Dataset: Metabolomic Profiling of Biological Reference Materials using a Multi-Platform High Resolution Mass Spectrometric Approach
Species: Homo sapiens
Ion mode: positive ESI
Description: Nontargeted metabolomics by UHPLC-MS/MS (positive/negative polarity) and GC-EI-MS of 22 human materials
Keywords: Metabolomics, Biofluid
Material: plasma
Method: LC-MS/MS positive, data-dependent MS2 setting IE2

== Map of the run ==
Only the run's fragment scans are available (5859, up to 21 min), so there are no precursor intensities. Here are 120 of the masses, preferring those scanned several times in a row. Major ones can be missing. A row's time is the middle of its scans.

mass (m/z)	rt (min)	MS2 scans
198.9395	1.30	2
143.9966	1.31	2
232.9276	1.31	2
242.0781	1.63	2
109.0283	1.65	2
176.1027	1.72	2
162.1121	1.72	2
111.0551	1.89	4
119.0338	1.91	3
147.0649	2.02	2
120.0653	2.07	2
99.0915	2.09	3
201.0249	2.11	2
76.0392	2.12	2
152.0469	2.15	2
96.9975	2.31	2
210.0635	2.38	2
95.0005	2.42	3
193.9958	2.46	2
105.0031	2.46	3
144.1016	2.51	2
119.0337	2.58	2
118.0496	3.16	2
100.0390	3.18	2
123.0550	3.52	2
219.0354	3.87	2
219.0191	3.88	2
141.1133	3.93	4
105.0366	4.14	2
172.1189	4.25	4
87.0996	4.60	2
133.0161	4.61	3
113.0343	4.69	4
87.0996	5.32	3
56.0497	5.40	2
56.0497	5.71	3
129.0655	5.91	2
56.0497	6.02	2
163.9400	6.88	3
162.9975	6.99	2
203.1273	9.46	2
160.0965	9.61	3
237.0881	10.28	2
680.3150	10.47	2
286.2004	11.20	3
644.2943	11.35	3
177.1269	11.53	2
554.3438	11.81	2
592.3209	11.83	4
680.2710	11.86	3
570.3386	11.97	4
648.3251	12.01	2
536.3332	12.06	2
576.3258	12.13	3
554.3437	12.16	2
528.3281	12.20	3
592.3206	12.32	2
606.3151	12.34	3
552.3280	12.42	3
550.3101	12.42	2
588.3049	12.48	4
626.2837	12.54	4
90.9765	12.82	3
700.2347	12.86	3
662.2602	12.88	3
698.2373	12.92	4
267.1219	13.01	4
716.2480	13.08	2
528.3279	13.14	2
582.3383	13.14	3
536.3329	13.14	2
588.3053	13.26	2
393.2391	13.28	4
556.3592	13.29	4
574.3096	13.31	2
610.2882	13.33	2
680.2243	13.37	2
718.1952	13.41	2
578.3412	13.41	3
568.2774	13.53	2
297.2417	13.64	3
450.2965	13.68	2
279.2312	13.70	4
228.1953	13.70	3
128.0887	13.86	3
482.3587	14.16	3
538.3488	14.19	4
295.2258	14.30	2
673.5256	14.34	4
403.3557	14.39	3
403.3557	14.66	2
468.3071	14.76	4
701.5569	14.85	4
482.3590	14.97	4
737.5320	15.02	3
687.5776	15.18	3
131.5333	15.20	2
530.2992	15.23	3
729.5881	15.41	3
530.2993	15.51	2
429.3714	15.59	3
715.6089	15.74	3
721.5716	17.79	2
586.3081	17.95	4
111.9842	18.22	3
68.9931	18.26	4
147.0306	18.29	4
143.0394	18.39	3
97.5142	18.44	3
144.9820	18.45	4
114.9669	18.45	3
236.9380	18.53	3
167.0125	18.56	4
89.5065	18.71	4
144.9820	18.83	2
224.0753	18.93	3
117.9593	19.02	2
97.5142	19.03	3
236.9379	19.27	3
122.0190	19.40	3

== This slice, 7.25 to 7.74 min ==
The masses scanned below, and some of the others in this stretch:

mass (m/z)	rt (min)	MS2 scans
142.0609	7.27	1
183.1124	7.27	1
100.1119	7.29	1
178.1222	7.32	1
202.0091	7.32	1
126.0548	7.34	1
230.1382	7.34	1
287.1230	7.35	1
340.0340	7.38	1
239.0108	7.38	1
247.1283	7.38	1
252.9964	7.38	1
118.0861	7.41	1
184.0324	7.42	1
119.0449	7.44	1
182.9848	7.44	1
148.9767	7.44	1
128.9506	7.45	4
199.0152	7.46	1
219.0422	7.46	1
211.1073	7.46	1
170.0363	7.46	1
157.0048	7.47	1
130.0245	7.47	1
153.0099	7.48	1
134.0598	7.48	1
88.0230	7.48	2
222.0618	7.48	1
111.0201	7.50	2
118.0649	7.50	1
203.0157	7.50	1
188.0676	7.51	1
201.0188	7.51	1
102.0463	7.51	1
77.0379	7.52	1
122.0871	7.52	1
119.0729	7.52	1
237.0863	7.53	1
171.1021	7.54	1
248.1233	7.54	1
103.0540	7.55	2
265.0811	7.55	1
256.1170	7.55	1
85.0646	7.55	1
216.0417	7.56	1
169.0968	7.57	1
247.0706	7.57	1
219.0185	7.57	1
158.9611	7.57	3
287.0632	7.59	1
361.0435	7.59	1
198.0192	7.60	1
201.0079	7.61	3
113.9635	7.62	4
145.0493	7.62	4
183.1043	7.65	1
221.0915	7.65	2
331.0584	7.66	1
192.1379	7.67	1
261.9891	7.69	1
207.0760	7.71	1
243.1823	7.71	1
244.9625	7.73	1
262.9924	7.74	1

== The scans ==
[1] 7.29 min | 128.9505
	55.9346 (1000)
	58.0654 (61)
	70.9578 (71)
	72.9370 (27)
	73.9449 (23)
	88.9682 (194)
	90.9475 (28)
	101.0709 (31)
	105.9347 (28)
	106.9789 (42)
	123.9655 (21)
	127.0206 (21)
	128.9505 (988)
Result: Reads as inorganic or metal-containing ion.

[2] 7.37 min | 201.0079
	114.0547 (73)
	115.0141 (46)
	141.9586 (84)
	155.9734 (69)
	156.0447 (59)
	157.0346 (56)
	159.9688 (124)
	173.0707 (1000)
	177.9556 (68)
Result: Reads as inorganic or metal-containing ion. A better scan would help confirm this.

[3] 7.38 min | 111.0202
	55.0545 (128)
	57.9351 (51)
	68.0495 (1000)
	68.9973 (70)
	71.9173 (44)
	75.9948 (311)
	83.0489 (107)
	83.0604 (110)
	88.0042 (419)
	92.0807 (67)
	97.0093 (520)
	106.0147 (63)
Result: No formula scored well. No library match.

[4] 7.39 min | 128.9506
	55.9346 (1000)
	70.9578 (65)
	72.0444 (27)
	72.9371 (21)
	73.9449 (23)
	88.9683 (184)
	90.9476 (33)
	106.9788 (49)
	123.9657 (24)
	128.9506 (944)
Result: Reads as inorganic or metal-containing ion.

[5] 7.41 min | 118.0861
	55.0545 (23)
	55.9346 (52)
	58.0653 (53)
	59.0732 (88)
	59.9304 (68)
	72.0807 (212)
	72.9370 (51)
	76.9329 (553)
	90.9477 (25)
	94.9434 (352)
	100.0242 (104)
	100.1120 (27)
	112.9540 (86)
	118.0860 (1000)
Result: Ion formula C5H12NO2+; adduct and structure open. May be an in-source fragment.

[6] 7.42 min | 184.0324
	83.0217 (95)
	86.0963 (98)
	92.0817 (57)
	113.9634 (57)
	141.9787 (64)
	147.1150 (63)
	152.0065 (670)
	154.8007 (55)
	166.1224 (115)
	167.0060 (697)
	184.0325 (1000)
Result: [M+Na]+ of C4H7N3O4; best candidate, uncertain: methyl N-(carbamoylcarbamoyl)carbamate, COC(=O)NC(=O)NC(N)=O. Likely class: Carboxylic acids and derivatives.
Ranked candidates for C4H7N3O4 [M+Na]+:
methyl N-(carbamoylcarbamoyl)carbamate, COC(=O)NC(=O)NC(N)=O, p=0.55
other, p=0.45
Peak assignments:
152.0065 C3H3N3NaO3+ (CH4O lost)
167.0060 C4H4N2NaO4+ (NH3 lost)
184.0325 C4H7N3NaO4+ precursor

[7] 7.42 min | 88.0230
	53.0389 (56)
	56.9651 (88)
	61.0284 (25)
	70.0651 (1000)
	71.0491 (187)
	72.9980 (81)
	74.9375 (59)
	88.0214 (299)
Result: No formula scored well. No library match.

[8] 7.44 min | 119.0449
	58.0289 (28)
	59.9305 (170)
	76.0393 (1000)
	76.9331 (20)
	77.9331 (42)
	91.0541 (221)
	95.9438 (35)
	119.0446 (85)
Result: Likely Hydantoic acid, NC(=O)NCC(=O)O (C3H6N2O3, [M+H]+). Likely class: Carboxylic acids and derivatives.
Ranked candidates for C3H6N2O3 [M+H]+:
Hydantoic acid, NC(=O)NCC(=O)O, p=0.79
other, p=0.21
Peak assignments:
76.0393 C2H6NO2+ (HNCO lost)
119.0446 C3H7N2O3+ precursor

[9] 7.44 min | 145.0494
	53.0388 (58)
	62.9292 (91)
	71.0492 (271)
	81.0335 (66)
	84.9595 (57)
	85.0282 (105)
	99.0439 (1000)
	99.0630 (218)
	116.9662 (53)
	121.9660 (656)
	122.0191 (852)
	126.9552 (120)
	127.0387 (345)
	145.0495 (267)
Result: Ion formula C6H9O4+; adduct and structure open.

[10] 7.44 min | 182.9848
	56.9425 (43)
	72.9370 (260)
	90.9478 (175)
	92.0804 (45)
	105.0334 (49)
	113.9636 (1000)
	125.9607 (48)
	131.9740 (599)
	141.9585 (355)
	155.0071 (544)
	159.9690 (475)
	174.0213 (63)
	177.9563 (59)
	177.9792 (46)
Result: Reads as inorganic or metal-containing ion.

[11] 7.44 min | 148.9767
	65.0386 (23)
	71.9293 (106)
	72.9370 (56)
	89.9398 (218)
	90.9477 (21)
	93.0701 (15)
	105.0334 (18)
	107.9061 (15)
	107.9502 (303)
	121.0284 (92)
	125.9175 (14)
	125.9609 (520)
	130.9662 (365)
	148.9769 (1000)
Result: Reads as inorganic or metal-containing ion.

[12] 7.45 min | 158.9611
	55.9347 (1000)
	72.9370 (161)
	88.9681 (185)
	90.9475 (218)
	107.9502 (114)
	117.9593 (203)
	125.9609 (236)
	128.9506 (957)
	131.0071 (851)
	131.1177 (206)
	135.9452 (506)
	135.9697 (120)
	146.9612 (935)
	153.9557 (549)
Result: Reads as inorganic or metal-containing ion.

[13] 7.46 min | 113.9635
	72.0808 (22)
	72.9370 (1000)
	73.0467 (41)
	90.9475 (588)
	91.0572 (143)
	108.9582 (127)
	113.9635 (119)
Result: Probably not a sample metabolite as such: iron adduct ion, FeC2H4NO+.

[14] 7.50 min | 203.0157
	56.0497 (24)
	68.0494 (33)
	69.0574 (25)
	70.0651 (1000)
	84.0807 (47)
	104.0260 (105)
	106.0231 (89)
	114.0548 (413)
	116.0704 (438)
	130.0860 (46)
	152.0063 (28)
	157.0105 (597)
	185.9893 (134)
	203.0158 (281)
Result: Likely formula C5H10Cl2N2O2 ([M+H]+, ion C5H11Cl2N2O2+). Likely class: Carboxylic acids and derivatives. What was isolated is the M+2 isotope of that ion.

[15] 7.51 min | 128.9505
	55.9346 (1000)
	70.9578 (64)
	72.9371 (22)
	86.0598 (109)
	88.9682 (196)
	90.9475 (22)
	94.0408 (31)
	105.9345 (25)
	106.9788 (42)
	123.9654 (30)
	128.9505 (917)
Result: Reads as inorganic or metal-containing ion.

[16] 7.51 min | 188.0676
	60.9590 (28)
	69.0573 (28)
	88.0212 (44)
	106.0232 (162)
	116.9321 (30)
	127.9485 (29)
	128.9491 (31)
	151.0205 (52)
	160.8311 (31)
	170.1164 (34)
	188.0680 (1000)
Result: Ion formula C9H11NNaO2+; adduct and structure open. Another ion of the same compound would help confirm this.

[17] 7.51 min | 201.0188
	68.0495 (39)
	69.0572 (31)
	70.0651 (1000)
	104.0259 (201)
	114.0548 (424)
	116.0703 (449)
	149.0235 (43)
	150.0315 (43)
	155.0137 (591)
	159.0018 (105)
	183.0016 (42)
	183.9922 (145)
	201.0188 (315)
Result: Likely formula C5H10Cl2N2O2 ([M+H]+, ion C5H11Cl2N2O2+). Likely class: Carboxylic acids and derivatives.
Ranked candidates for C5H10Cl2N2O2 [M+H]+:
2-amino-5-(dichloroamino)pentanoic acid, NC(CCCN(Cl)Cl)C(=O)O, p=0.49
O=C(O)C(CCCNCl)NCl (in silico), p=0.06
other, p=0.45
Peak assignments:
70.0651 C4H8N+
104.0259 C4H7ClN+ (CH4ClNO2 lost)
116.0703 C5H10NO2+ (HCl2N lost)
150.0315 C5H9ClNO2+ (H2ClN lost)
155.0137 C4H9Cl2N2+ (CH2O2 lost)
183.9922 C5H8Cl2NO2+ (NH3 lost)
201.0188 C5H11Cl2N2O2+ precursor

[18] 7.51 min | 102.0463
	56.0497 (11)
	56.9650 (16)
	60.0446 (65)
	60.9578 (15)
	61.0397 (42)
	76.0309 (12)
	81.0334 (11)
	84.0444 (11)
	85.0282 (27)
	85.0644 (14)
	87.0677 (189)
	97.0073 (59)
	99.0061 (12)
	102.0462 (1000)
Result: No formula scored well. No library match.

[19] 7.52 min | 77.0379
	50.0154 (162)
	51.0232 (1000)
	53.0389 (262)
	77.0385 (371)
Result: Tentative composition C6H5+.
Ranked candidates for C6H6O [M+H-H2O]+:
Phenol, Oc1ccccc1, p=0.55
other, p=0.45
Peak assignments:
50.0154 C4H2+•
51.0232 C4H3+ (C2H2 lost)
77.0385 C6H5+ precursor

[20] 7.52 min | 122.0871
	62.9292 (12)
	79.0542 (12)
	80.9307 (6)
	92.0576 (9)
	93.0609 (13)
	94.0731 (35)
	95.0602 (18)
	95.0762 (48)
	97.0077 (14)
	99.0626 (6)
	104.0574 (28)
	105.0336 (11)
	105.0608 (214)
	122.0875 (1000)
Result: Losses from the precursor: NH3 to 105.0608, HCN to 95.0762. No formula scored well. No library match.

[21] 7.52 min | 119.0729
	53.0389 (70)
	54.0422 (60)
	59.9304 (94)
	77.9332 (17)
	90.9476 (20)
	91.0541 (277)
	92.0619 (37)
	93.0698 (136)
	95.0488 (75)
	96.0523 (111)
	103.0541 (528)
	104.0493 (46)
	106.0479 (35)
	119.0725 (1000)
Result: By mass alone: 104.0493 C7H6N+, 103.0541 C8H7+, 91.0541 C7H7+, 53.0389 C4H5+. Possible markers: 91.0541 (benzyl or tropylium). No formula scored well. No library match.

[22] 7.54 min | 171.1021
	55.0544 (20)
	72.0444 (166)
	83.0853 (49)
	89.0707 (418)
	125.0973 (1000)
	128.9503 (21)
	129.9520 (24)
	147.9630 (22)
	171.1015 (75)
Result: Losses from the precursor: CH2O2 to 125.0973. No formula scored well. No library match.

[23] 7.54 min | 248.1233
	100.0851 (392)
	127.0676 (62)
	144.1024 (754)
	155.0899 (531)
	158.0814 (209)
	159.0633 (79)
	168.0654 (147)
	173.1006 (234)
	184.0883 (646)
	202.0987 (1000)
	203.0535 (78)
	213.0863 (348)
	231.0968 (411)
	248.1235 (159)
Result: Tentative composition C9H18N3O5+. Another ion of the same compound would help confirm this.

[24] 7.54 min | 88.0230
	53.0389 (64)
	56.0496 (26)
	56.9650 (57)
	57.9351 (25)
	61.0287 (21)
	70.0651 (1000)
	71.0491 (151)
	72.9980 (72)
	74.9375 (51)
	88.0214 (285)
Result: No formula scored well. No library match.

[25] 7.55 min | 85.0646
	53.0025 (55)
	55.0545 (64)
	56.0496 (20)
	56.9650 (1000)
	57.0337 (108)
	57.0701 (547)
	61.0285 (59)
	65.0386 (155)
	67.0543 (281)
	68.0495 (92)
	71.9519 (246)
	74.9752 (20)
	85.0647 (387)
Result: Likely formula C5H8O ([M+H]+, ion C5H9O+).

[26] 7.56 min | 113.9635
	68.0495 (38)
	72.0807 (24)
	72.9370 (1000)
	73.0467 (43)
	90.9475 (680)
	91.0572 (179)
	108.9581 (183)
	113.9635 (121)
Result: Probably not a sample metabolite as such: iron adduct ion, FeC2H4NO+.

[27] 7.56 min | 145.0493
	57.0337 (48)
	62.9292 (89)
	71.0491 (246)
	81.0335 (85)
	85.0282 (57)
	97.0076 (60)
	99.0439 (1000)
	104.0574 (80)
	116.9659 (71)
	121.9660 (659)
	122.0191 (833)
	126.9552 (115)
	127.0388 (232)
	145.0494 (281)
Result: Ion formula C6H9O4+; adduct and structure open.

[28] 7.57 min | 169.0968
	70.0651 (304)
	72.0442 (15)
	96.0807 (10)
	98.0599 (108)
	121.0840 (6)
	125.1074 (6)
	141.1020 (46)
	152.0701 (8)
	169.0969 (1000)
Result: Likely Cyclo(-Ala-Pro), CC1N=C(O)C2CCCN2C1=O (C8H12N2O2, [M+H]+). Likely class: Carboxylic acids and derivatives.
Ranked candidates for C8H12N2O2 [M+H]+:
Cyclo(-Ala-Pro), CC1N=C(O)C2CCCN2C1=O, p=0.71
other, p=0.29
Peak assignments:
70.0651 C4H8N+ pyrrolinium (proline/pyrrolidine immonium)
72.0442 C3H6NO+ (C5H7NO lost)
98.0599 C5H8NO+ (C3H5NO lost)
141.1020 C7H13N2O+ (CO lost)
169.0969 C8H13N2O2+ precursor

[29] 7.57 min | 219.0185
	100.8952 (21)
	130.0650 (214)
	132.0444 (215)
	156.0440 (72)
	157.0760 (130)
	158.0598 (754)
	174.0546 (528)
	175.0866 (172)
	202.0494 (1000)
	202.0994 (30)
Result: No formula scored well. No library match.

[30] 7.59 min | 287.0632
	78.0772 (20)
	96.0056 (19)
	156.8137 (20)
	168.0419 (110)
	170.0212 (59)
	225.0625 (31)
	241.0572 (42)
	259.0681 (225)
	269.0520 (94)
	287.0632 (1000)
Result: Likely formula C12H12N2O5 ([M+Na]+, ion C12H12N2NaO5+).
Ranked candidates for C12H12N2O5 [M+Na]+:
O=CNC(CC1(O)C(=O)Nc2ccccc21)C(=O)O (in silico), p=0.13
other, p=0.87
Peak assignments:
96.0056 C2H3NNaO2+
168.0419 C9H7NNaO+
170.0212 C8H5NNaO2+
225.0625 C11H10N2NaO2+ (CH2O3 lost)
241.0572 C11H10N2NaO3+ (CH2O2 lost)
259.0681 C11H12N2NaO4+ (CO lost)
269.0520 C12H10N2NaO4+ (H2O lost)
287.0632 C12H12N2NaO5+ precursor

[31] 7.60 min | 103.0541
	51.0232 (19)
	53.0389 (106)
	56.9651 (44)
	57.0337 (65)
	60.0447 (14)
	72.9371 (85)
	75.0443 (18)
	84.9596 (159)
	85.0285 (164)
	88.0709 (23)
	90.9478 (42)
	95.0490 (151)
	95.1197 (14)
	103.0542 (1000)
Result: Ion formula C8H7+; adduct and structure open. A better scan would help confirm this.

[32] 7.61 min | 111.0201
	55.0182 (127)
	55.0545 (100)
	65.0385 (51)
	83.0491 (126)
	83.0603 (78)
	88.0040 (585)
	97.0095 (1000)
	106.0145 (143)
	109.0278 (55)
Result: Tentative composition C4H8KO+. Another ion of the same compound would help confirm this. Some main peaks are unassigned, so the spectrum may be mixed.

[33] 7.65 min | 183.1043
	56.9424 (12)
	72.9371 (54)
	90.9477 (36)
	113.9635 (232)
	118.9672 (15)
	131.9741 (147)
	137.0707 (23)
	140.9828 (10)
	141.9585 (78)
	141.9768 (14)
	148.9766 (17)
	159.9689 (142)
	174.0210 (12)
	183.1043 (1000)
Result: Reads as inorganic or metal-containing ion.

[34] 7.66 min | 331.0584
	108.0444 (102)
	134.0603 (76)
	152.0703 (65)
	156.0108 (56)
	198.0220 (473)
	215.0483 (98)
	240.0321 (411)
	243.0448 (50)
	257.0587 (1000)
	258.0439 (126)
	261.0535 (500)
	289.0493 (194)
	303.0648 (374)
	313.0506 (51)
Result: Likely formula C12H14N2O7S ([M+H]+, ion C12H15N2O7S+).
Ranked candidates for C12H14N2O7S [M+H]+:
CC(=O)Nc1ccc(O)c(S(=O)(=O)CC(NC=O)C(=O)O)c1 (in silico), p=0.14
other, p=0.86
Peak assignments:
108.0444 C6H6NO+
134.0603 C8H8NO+
152.0703 C8H10NO2+
156.0108 C6H6NO2S+
198.0220 C8H8NO3S+
215.0483 C8H11N2O3S+
240.0321 C10H10NO4S+ (C2H5NO3 lost)
257.0587 C10H13N2O4S+ (C2H2O3 lost)
261.0535 C9H13N2O5S+ (C3H2O2 lost)
289.0493 C10H13N2O6S+ (C2H2O lost)
303.0648 C11H15N2O6S+ (CO lost)

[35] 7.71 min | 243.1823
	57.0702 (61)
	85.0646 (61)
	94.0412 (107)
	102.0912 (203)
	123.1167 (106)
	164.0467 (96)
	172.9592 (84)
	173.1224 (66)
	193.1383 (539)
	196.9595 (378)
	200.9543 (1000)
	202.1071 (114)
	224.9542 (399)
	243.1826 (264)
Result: By mass alone: 123.1167 C9H15+, 102.0912 C5H12NO+, 57.0702 C4H9+. No formula scored well. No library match.

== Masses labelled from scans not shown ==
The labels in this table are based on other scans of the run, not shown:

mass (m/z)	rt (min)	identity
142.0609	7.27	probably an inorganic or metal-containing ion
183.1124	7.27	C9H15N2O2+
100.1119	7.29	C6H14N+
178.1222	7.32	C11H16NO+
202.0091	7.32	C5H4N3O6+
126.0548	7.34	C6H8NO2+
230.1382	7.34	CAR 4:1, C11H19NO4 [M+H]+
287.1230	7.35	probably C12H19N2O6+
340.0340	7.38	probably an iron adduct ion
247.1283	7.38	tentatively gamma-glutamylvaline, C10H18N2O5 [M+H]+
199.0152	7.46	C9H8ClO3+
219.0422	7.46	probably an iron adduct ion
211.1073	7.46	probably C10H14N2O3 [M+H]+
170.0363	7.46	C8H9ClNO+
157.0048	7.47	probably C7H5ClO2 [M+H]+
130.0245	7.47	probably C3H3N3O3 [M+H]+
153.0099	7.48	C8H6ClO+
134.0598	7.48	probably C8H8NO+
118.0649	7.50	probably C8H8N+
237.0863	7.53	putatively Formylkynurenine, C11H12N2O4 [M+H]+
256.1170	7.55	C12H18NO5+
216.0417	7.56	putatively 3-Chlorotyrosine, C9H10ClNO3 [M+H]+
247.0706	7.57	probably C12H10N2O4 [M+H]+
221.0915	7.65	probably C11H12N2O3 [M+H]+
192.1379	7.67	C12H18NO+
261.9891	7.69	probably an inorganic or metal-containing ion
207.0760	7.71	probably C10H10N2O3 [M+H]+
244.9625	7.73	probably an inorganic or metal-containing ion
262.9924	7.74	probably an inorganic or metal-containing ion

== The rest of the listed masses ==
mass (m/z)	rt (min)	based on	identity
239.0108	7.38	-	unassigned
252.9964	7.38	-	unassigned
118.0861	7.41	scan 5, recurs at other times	probably C5H12NO2+ (perhaps background, or a peak's tail)
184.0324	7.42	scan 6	tentatively methyl N-(carbamoylcarbamoyl)carbamate, C4H7N3O4 [M+Na]+
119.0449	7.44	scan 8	likely Hydantoic acid, C3H6N2O3 [M+H]+
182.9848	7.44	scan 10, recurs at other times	probably an inorganic or metal-containing ion (perhaps background, or a peak's tail)
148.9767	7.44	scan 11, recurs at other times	probably an inorganic or metal-containing ion (perhaps background, or a peak's tail)
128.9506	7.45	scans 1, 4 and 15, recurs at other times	probably an inorganic or metal-containing ion (perhaps background, or a peak's tail)
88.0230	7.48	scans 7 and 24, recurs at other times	unassigned (perhaps background, or a peak's tail)
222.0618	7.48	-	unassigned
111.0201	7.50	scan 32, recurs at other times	tentatively C4H8KO+ (the spectrum may be mixed) (perhaps background, or a peak's tail)
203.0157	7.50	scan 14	perhaps an isotope peak of C5H11Cl2N2O2+
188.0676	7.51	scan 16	probably C9H11NNaO2+
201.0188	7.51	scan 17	probably C5H10Cl2N2O2 [M+H]+
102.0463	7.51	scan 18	unassigned
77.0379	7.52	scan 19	tentatively C6H5+
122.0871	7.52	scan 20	unassigned
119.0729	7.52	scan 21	unassigned
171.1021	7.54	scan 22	unassigned
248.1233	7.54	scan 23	tentatively C9H18N3O5+
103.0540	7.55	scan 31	probably C8H7+
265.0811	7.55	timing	probably [M+H]+ of the molecule that gives 287.0632 (C12H12N2O5)
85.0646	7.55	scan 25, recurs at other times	probably C5H8O [M+H]+ (perhaps background, or a peak's tail)
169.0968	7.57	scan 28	likely Cyclo(-Ala-Pro), C8H12N2O2 [M+H]+
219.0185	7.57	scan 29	unassigned
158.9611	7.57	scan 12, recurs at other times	probably an inorganic or metal-containing ion (perhaps background, or a peak's tail)
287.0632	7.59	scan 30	probably C12H12N2O5 [M+Na]+
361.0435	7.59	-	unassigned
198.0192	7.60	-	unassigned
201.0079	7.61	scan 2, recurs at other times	probably an inorganic or metal-containing ion (perhaps background, or a peak's tail)
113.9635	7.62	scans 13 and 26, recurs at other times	probably an iron adduct ion (perhaps background, or a peak's tail)
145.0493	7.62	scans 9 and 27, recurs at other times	probably C6H9O4+ (perhaps background, or a peak's tail)
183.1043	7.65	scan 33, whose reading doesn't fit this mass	unassigned
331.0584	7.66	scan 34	probably C12H14N2O7S [M+H]+
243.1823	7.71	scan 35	unassigned

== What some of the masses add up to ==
- At 7.59 min, 2 masses probably come from one molecule, C12H12N2O5: 287.0632 [M+Na]+ and 265.0811 [M+H]+.